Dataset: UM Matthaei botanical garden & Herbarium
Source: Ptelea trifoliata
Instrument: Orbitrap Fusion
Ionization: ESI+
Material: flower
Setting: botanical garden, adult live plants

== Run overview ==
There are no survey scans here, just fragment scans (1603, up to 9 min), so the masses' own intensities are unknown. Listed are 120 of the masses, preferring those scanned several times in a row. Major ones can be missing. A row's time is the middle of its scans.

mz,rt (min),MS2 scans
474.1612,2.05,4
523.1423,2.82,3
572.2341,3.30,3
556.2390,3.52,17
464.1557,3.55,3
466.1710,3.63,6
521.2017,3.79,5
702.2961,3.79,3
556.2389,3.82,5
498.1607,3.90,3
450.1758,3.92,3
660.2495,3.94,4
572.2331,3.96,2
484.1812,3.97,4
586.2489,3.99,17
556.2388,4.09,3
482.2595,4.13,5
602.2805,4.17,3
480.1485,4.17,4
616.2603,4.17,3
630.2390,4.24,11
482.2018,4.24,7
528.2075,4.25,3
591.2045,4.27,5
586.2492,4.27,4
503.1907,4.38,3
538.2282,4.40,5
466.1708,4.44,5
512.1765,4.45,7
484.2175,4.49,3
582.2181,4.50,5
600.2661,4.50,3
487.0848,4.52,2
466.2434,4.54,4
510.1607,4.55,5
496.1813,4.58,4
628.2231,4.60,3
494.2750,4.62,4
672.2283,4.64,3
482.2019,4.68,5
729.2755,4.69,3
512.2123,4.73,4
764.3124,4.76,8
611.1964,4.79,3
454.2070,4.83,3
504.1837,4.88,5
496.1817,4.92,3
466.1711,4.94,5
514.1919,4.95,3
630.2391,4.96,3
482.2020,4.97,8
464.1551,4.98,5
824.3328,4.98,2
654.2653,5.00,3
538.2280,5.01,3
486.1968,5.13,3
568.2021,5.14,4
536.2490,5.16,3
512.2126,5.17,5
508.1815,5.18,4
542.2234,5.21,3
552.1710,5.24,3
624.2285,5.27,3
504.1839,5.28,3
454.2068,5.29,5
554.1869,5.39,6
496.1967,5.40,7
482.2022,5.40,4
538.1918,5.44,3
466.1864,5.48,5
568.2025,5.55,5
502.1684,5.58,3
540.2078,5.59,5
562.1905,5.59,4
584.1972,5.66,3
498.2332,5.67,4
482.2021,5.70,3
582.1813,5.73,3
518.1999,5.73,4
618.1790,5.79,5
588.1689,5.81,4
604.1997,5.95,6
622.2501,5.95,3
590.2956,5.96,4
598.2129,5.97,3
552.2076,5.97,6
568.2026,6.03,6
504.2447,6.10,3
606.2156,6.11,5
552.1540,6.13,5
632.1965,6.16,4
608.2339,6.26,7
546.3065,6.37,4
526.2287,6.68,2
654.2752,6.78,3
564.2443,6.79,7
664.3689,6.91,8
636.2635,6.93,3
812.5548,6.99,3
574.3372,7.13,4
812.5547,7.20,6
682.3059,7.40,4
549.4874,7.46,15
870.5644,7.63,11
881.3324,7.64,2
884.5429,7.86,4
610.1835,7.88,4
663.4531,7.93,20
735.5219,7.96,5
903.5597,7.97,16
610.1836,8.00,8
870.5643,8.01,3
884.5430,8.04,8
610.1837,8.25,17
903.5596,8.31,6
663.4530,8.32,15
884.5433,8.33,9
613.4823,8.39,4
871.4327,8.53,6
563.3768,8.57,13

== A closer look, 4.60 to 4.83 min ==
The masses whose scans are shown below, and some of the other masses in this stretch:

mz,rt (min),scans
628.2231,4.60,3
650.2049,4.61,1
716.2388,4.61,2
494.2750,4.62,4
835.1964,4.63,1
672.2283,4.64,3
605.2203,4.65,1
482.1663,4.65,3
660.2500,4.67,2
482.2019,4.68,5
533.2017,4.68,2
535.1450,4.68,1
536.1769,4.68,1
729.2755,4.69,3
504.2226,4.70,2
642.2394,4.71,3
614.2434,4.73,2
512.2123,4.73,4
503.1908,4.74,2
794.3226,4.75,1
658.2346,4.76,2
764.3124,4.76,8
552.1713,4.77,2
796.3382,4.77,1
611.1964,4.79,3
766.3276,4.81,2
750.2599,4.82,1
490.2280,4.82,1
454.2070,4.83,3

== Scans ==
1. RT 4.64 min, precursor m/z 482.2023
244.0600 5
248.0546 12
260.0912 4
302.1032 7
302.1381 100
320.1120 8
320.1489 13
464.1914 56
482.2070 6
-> Ion formula C23H32NO10+; adduct and structure open.
Peaks:
244.0600 C13H10NO4+
248.0546 C12H10NO5+
260.0912 C14H14NO4+
302.1032 C16H16NO5+ loss of C7H16O5
302.1381 C17H20NO4+ loss of C6H12O6
320.1120 C16H18NO6+ loss of C7H14O4
320.1489 C17H22NO5+ loss of C6H10O5
464.1914 C23H30NO9+ loss of H2O
482.2070 C23H32NO10+ precursor

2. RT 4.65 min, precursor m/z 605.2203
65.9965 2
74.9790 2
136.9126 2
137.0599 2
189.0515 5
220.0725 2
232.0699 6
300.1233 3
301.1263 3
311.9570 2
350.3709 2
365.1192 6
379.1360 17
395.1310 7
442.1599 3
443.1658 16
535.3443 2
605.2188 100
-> C28H38NaO13+; most likely C28H38O13 as [M+Na]+. No structure assigned.
Peaks:
137.0599 C8H9O2+
189.0515 C9H10NaO3+
232.0699 C11H13NaO4+•
301.1263 C12H22NaO7+
365.1192 C16H22NaO8+
379.1360 C17H24NaO8+
395.1310 C17H24NaO9+
442.1599 C22H27NaO8+•
443.1658 C22H28NaO8+ loss of C6H10O5
605.2188 C28H38NaO13+ precursor
Possible structures for C28H38O13 [M+Na]+ (probability):
COc1cc(C=CCO)cc(OC)c1OC(CO)Cc1cc(OC)c(OC2OC(CO)C(O)C(O)C2O)c(OC)c1 (in silico) 16%
COc1cc(C=CCO)cc(OC)c1OC(C)C(O)c1cc(OC)c(OC2OC(CO)C(O)C(O)C2O)c(OC)c1 7%
other 77%

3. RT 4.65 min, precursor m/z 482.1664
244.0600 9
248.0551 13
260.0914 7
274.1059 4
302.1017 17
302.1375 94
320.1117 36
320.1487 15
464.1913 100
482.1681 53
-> C22H28NO11+; most likely C22H27NO11 as [M+H]+. No structure assigned. This scan alone may not settle the call.
Peaks:
244.0600 C13H10NO4+
248.0551 C12H10NO5+
260.0914 C14H14NO4+
302.1017 C16H16NO5+ loss of C6H12O6
302.1375 C17H20NO4+ loss of C5H8O7
320.1117 C16H18NO6+ loss of C6H10O5
320.1487 C17H22NO5+ loss of C5H6O6
482.1681 C22H28NO11+ precursor

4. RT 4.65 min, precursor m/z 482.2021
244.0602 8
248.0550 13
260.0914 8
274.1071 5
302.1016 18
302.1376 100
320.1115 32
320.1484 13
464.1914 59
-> Ion formula C23H32NO10+; adduct and structure open. Class: Quinolines and derivatives.
Peaks:
244.0602 C13H10NO4+
248.0550 C12H10NO5+
260.0914 C14H14NO4+
274.1071 C15H16NO4+
302.1016 C16H16NO5+ loss of C7H16O5
302.1376 C17H20NO4+ loss of C6H12O6
320.1115 C16H18NO6+ loss of C7H14O4
320.1484 C17H22NO5+ loss of C6H10O5
464.1914 C23H30NO9+ loss of H2O

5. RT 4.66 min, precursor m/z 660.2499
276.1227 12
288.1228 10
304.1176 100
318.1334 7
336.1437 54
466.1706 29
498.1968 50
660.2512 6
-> Ion formula probably C29H42NO16+. This scan alone may not settle the call.
Peaks:
276.1227 C15H18NO4+
288.1228 C16H18NO4+
304.1176 C16H18NO5+
318.1334 C17H20NO5+
336.1437 C17H22NO6+
466.1706 C22H28NO10+ loss of C7H14O6
498.1968 C23H32NO11+ loss of C6H10O5
660.2512 C29H42NO16+ precursor

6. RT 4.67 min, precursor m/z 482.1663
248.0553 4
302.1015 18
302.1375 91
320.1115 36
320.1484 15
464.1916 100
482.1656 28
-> C22H28NO11+; most likely C22H27NO11 as [M+H]+. No structure assigned. This scan alone may not settle the call.
Peaks:
248.0553 C12H10NO5+
302.1015 C16H16NO5+ loss of C6H12O6
302.1375 C17H20NO4+ loss of C5H8O7
320.1115 C16H18NO6+ loss of C6H10O5
320.1484 C17H22NO5+ loss of C5H6O6
482.1656 C22H28NO11+ precursor

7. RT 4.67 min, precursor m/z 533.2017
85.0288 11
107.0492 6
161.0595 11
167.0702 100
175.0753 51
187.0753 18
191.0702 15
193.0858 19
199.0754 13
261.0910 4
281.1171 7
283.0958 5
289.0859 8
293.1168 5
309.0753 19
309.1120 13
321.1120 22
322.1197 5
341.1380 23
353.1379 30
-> [M+H-H2O]+ of C27H34O12; a weak lead is COc1cc(C2Oc3c(OC)cc(C=CCO)cc3C2COC2OC(CO)C(O)C(O)C2O)cc(OC)c1O or something close to it.
Peaks:
85.0288 C4H5O2+
107.0492 C7H7O+
161.0595 C10H9O2+
167.0702 C9H11O3+
175.0753 C11H11O2+
187.0753 C12H11O2+
191.0702 C11H11O3+
193.0858 C11H13O3+
199.0754 C13H11O2+
261.0910 C18H13O2+
281.1171 C18H17O3+
283.0958 C17H15O4+
289.0859 C19H13O3+
293.1168 C19H17O3+
309.0753 C18H13O5+
309.1120 C19H17O4+
321.1120 C20H17O4+
341.1380 C20H21O5+ loss of C7H12O6
353.1379 C21H21O5+ loss of C6H12O6

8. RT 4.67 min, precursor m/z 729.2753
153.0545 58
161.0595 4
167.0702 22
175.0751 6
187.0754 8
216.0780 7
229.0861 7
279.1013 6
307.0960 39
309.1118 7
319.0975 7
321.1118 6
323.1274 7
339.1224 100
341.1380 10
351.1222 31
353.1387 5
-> Ion formula C37H45O15+; adduct and structure open.
Peaks:
153.0545 C8H9O3+
161.0595 C10H9O2+
167.0702 C9H11O3+
175.0751 C11H11O2+
187.0754 C12H11O2+
229.0861 C14H13O3+
279.1013 C18H15O3+
307.0960 C19H15O4+
309.1118 C19H17O4+
319.0975 C20H15O4+
321.1118 C20H17O4+
323.1274 C20H19O4+
339.1224 C20H19O5+
341.1380 C20H21O5+
351.1222 C21H19O5+
353.1387 C21H21O5+

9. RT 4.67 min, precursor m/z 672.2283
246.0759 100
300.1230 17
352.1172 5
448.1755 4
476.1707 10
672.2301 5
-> Candidate ion formulas, none certain: C33H38NO14+ 0.56. If C33H38NO14+: assigned product ions: 476.1707 C27H26NO7+, 448.1755 C26H26NO6+, 352.1172 C20H18NO5+, 300.1230 C17H18NO4+, 246.0759 C13H12NO4+.

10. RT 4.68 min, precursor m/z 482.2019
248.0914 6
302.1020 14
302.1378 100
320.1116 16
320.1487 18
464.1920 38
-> Ion formula C23H32NO10+; adduct and structure open.
Peaks:
248.0914 C13H14NO4+
302.1020 C16H16NO5+ loss of C7H16O5
302.1378 C17H20NO4+ loss of C6H12O6
320.1116 C16H18NO6+ loss of C7H14O4
320.1487 C17H22NO5+ loss of C6H10O5
464.1920 C23H30NO9+ loss of H2O

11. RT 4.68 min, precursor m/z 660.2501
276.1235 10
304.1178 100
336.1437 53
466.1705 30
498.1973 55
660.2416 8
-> Level 4: C29H42NO16+.
Peaks:
276.1235 C15H18NO4+
304.1178 C16H18NO5+
336.1437 C17H22NO6+
466.1705 C22H28NO10+ loss of C7H14O6
498.1973 C23H32NO11+ loss of C6H10O5

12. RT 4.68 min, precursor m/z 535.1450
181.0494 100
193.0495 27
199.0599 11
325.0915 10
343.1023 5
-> C25H27O13+; most likely C25H26O13 as [M+H]+. No structure assigned. Class: Tannins.
Peaks:
181.0494 C9H9O4+
193.0495 C10H9O4+
199.0599 C9H11O5+
325.0915 C15H17O8+
343.1023 C15H19O9+ loss of C10H8O4

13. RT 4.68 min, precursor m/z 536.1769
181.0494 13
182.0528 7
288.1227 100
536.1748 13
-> Ion formula probably C23H31NNaO12+. This ion alone may not settle the call.
Peaks:
181.0494 C9H9O4+
288.1227 C16H18NO4+
536.1748 C23H31NNaO12+ precursor

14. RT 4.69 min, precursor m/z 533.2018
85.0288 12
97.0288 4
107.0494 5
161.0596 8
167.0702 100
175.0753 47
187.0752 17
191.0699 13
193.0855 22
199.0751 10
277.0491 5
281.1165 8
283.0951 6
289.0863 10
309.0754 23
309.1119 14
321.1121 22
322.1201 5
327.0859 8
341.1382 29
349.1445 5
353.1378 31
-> [M+H-H2O]+ of C27H34O12; a weak lead is COc1cc(C2Oc3c(OC)cc(C=CCO)cc3C2COC2OC(CO)C(O)C(O)C2O)cc(OC)c1O or something close to it. Class: 2-arylbenzofuran flavonoids.
Peaks:
85.0288 C4H5O2+
97.0288 C5H5O2+
107.0494 C7H7O+
161.0596 C10H9O2+
167.0702 C9H11O3+
175.0753 C11H11O2+
187.0752 C12H11O2+
191.0699 C11H11O3+
193.0855 C11H13O3+
199.0751 C13H11O2+
277.0491 C17H9O4+
281.1165 C18H17O3+
283.0951 C17H15O4+
289.0863 C19H13O3+
309.0754 C18H13O5+
309.1119 C19H17O4+
321.1121 C20H17O4+
327.0859 C18H15O6+
341.1382 C20H21O5+ loss of C7H12O6
349.1445 C22H21O4+ loss of C5H12O7
353.1378 C21H21O5+ loss of C6H12O6

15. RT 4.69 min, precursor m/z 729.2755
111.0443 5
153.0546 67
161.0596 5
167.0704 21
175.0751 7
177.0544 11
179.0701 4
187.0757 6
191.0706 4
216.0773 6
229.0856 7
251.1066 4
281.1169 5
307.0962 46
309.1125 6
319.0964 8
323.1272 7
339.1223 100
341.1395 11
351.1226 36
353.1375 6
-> Ion formula C37H45O15+; adduct and structure open.
Peaks:
111.0443 C6H7O2+
153.0546 C8H9O3+
161.0596 C10H9O2+
167.0704 C9H11O3+
175.0751 C11H11O2+
177.0544 C10H9O3+
179.0701 C10H11O3+
187.0757 C12H11O2+
191.0706 C11H11O3+
229.0856 C14H13O3+
251.1066 C17H15O2+
281.1169 C18H17O3+
307.0962 C19H15O4+
309.1125 C19H17O4+
319.0964 C20H15O4+
323.1272 C20H19O4+
339.1223 C20H19O5+
341.1395 C20H21O5+
351.1226 C21H19O5+
353.1375 C21H21O5+

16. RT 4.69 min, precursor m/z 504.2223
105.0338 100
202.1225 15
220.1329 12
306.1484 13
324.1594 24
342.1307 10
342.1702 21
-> C26H34NO9+; most likely C26H33NO9 as [M+H]+. No structure assigned.
Peaks:
105.0338 C7H5O+
202.1225 C13H16NO+
220.1329 C13H18NO2+
306.1484 C20H20NO2+ loss of C6H14O7
324.1594 C20H22NO3+ loss of C6H12O6
342.1307 C16H22O8+•
342.1702 C20H24NO4+ loss of C6H10O5

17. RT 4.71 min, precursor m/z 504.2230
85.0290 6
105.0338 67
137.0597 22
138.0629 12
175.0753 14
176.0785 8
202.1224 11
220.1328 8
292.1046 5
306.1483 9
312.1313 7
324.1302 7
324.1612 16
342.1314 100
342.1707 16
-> C26H34NO9+; most likely C26H33NO9 as [M+H]+. No structure assigned. This scan alone may not settle the call.
Peaks:
85.0290 C4H5O2+
105.0338 C7H5O+
137.0597 C8H9O2+
175.0753 C11H11O2+
202.1224 C13H16NO+
220.1328 C13H18NO2+
306.1483 C20H20NO2+ loss of C6H14O7
324.1302 C12H22NO9+ loss of C14H12
324.1612 C20H22NO3+ loss of C6H12O6
342.1314 C16H22O8+•
342.1707 C20H24NO4+ loss of C6H10O5

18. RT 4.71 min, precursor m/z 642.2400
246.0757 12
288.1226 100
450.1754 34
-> Candidate ion formulas, none certain: C29H40NO15+ 0.90. If right, neutral C29H36O15, [M+NH4]+. If C29H40NO15+: fragment formulas: 450.1754 C22H28NO9+, 288.1226 C16H18NO4+, 246.0757 C13H12NO4+.

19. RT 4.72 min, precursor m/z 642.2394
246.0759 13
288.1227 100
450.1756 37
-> Candidate ion formulas, none certain: C29H40NO15+ 0.89. If right, neutral C29H36O15, [M+NH4]+. If C29H40NO15+: assigned ions: 450.1756 C22H28NO9+, 288.1227 C16H18NO4+, 246.0759 C13H12NO4+.

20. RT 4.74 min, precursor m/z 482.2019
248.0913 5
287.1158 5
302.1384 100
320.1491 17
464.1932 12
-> Ion formula C23H32NO10+; adduct and structure open.
Peaks:
248.0913 C13H14NO4+
302.1384 C17H20NO4+ loss of C6H12O6
320.1491 C17H22NO5+ loss of C6H10O5
464.1932 C23H30NO9+ loss of H2O

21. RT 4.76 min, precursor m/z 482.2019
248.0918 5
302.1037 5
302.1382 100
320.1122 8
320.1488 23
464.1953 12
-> C23H32NO10+; most likely C23H31NO10 as [M+H]+. No structure assigned. Class: Quinolines and derivatives.
Peaks:
248.0918 C13H14NO4+
302.1037 C16H16NO5+ loss of C7H16O5
302.1382 C17H20NO4+ loss of C6H12O6
320.1122 C16H18NO6+ loss of C7H14O4
320.1488 C17H22NO5+ loss of C6H10O5

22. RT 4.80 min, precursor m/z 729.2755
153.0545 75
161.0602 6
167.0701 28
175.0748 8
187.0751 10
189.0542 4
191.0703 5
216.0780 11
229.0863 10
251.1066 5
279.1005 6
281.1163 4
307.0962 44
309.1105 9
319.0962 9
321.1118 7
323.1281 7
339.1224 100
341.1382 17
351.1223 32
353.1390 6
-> Ion formula C37H45O15+; adduct and structure open.
Peaks:
153.0545 C8H9O3+
161.0602 C10H9O2+
167.0701 C9H11O3+
175.0748 C11H11O2+
187.0751 C12H11O2+
189.0542 C11H9O3+
191.0703 C11H11O3+
216.0780 C13H12O3+•
229.0863 C14H13O3+
251.1066 C17H15O2+
279.1005 C18H15O3+
281.1163 C18H17O3+
307.0962 C19H15O4+
309.1105 C19H17O4+
319.0962 C20H15O4+
321.1118 C20H17O4+
323.1281 C20H19O4+
339.1224 C20H19O5+
341.1382 C20H21O5+
351.1223 C21H19O5+
353.1390 C21H21O5+

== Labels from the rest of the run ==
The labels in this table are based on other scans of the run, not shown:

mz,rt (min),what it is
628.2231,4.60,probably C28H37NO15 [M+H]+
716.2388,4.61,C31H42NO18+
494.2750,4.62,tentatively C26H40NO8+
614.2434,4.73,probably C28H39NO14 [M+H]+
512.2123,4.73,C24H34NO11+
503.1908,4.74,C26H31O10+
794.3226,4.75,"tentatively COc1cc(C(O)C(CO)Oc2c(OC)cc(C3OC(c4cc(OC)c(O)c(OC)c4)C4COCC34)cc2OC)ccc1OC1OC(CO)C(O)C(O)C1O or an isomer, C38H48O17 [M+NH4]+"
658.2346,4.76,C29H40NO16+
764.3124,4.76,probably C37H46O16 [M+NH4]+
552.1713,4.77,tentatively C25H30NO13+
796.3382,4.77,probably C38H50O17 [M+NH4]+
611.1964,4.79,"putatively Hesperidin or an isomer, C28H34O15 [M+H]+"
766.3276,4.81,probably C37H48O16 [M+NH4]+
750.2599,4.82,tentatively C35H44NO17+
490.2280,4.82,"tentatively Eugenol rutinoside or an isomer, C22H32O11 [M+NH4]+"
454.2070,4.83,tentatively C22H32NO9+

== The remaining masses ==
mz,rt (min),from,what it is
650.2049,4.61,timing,probably [M+Na]+ of the molecule that gives 628.2231 (C28H37NO15)
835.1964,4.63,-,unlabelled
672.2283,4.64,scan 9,unlabelled
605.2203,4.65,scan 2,probably C28H38O13 [M+Na]+
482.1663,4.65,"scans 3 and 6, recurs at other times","probably C22H27NO11 [M+H]+ (perhaps background, or a peak's tail)"
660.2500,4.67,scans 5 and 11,tentatively C29H42NO16+
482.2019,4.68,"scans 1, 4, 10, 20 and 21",probably C23H31NO10 [M+H]+
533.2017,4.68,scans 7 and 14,"tentatively COc1cc(C2Oc3c(OC)cc(C=CCO)cc3C2COC2OC(CO)C(O)C(O)C2O)cc(OC)c1O or an isomer, C27H34O12 [M+H-H2O]+"
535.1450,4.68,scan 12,probably C25H26O13 [M+H]+
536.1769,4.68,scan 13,tentatively C23H31NNaO12+
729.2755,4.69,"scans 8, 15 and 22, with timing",probably [M+H-H2O]+ of the molecule that gives 764.3124 (C37H46O16)
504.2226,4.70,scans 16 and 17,probably C26H33NO9 [M+H]+
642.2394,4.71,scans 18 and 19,unlabelled

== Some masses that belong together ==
- At 4.60 min, 2 masses probably come from one molecule, C28H37NO15: 628.2231 [M+H]+ and 650.2049 [M+Na]+.
- At 4.76 min, 2 masses probably come from one molecule, C37H46O16: 764.3124 [M+NH4]+ and 729.2755 [M+H-H2O]+.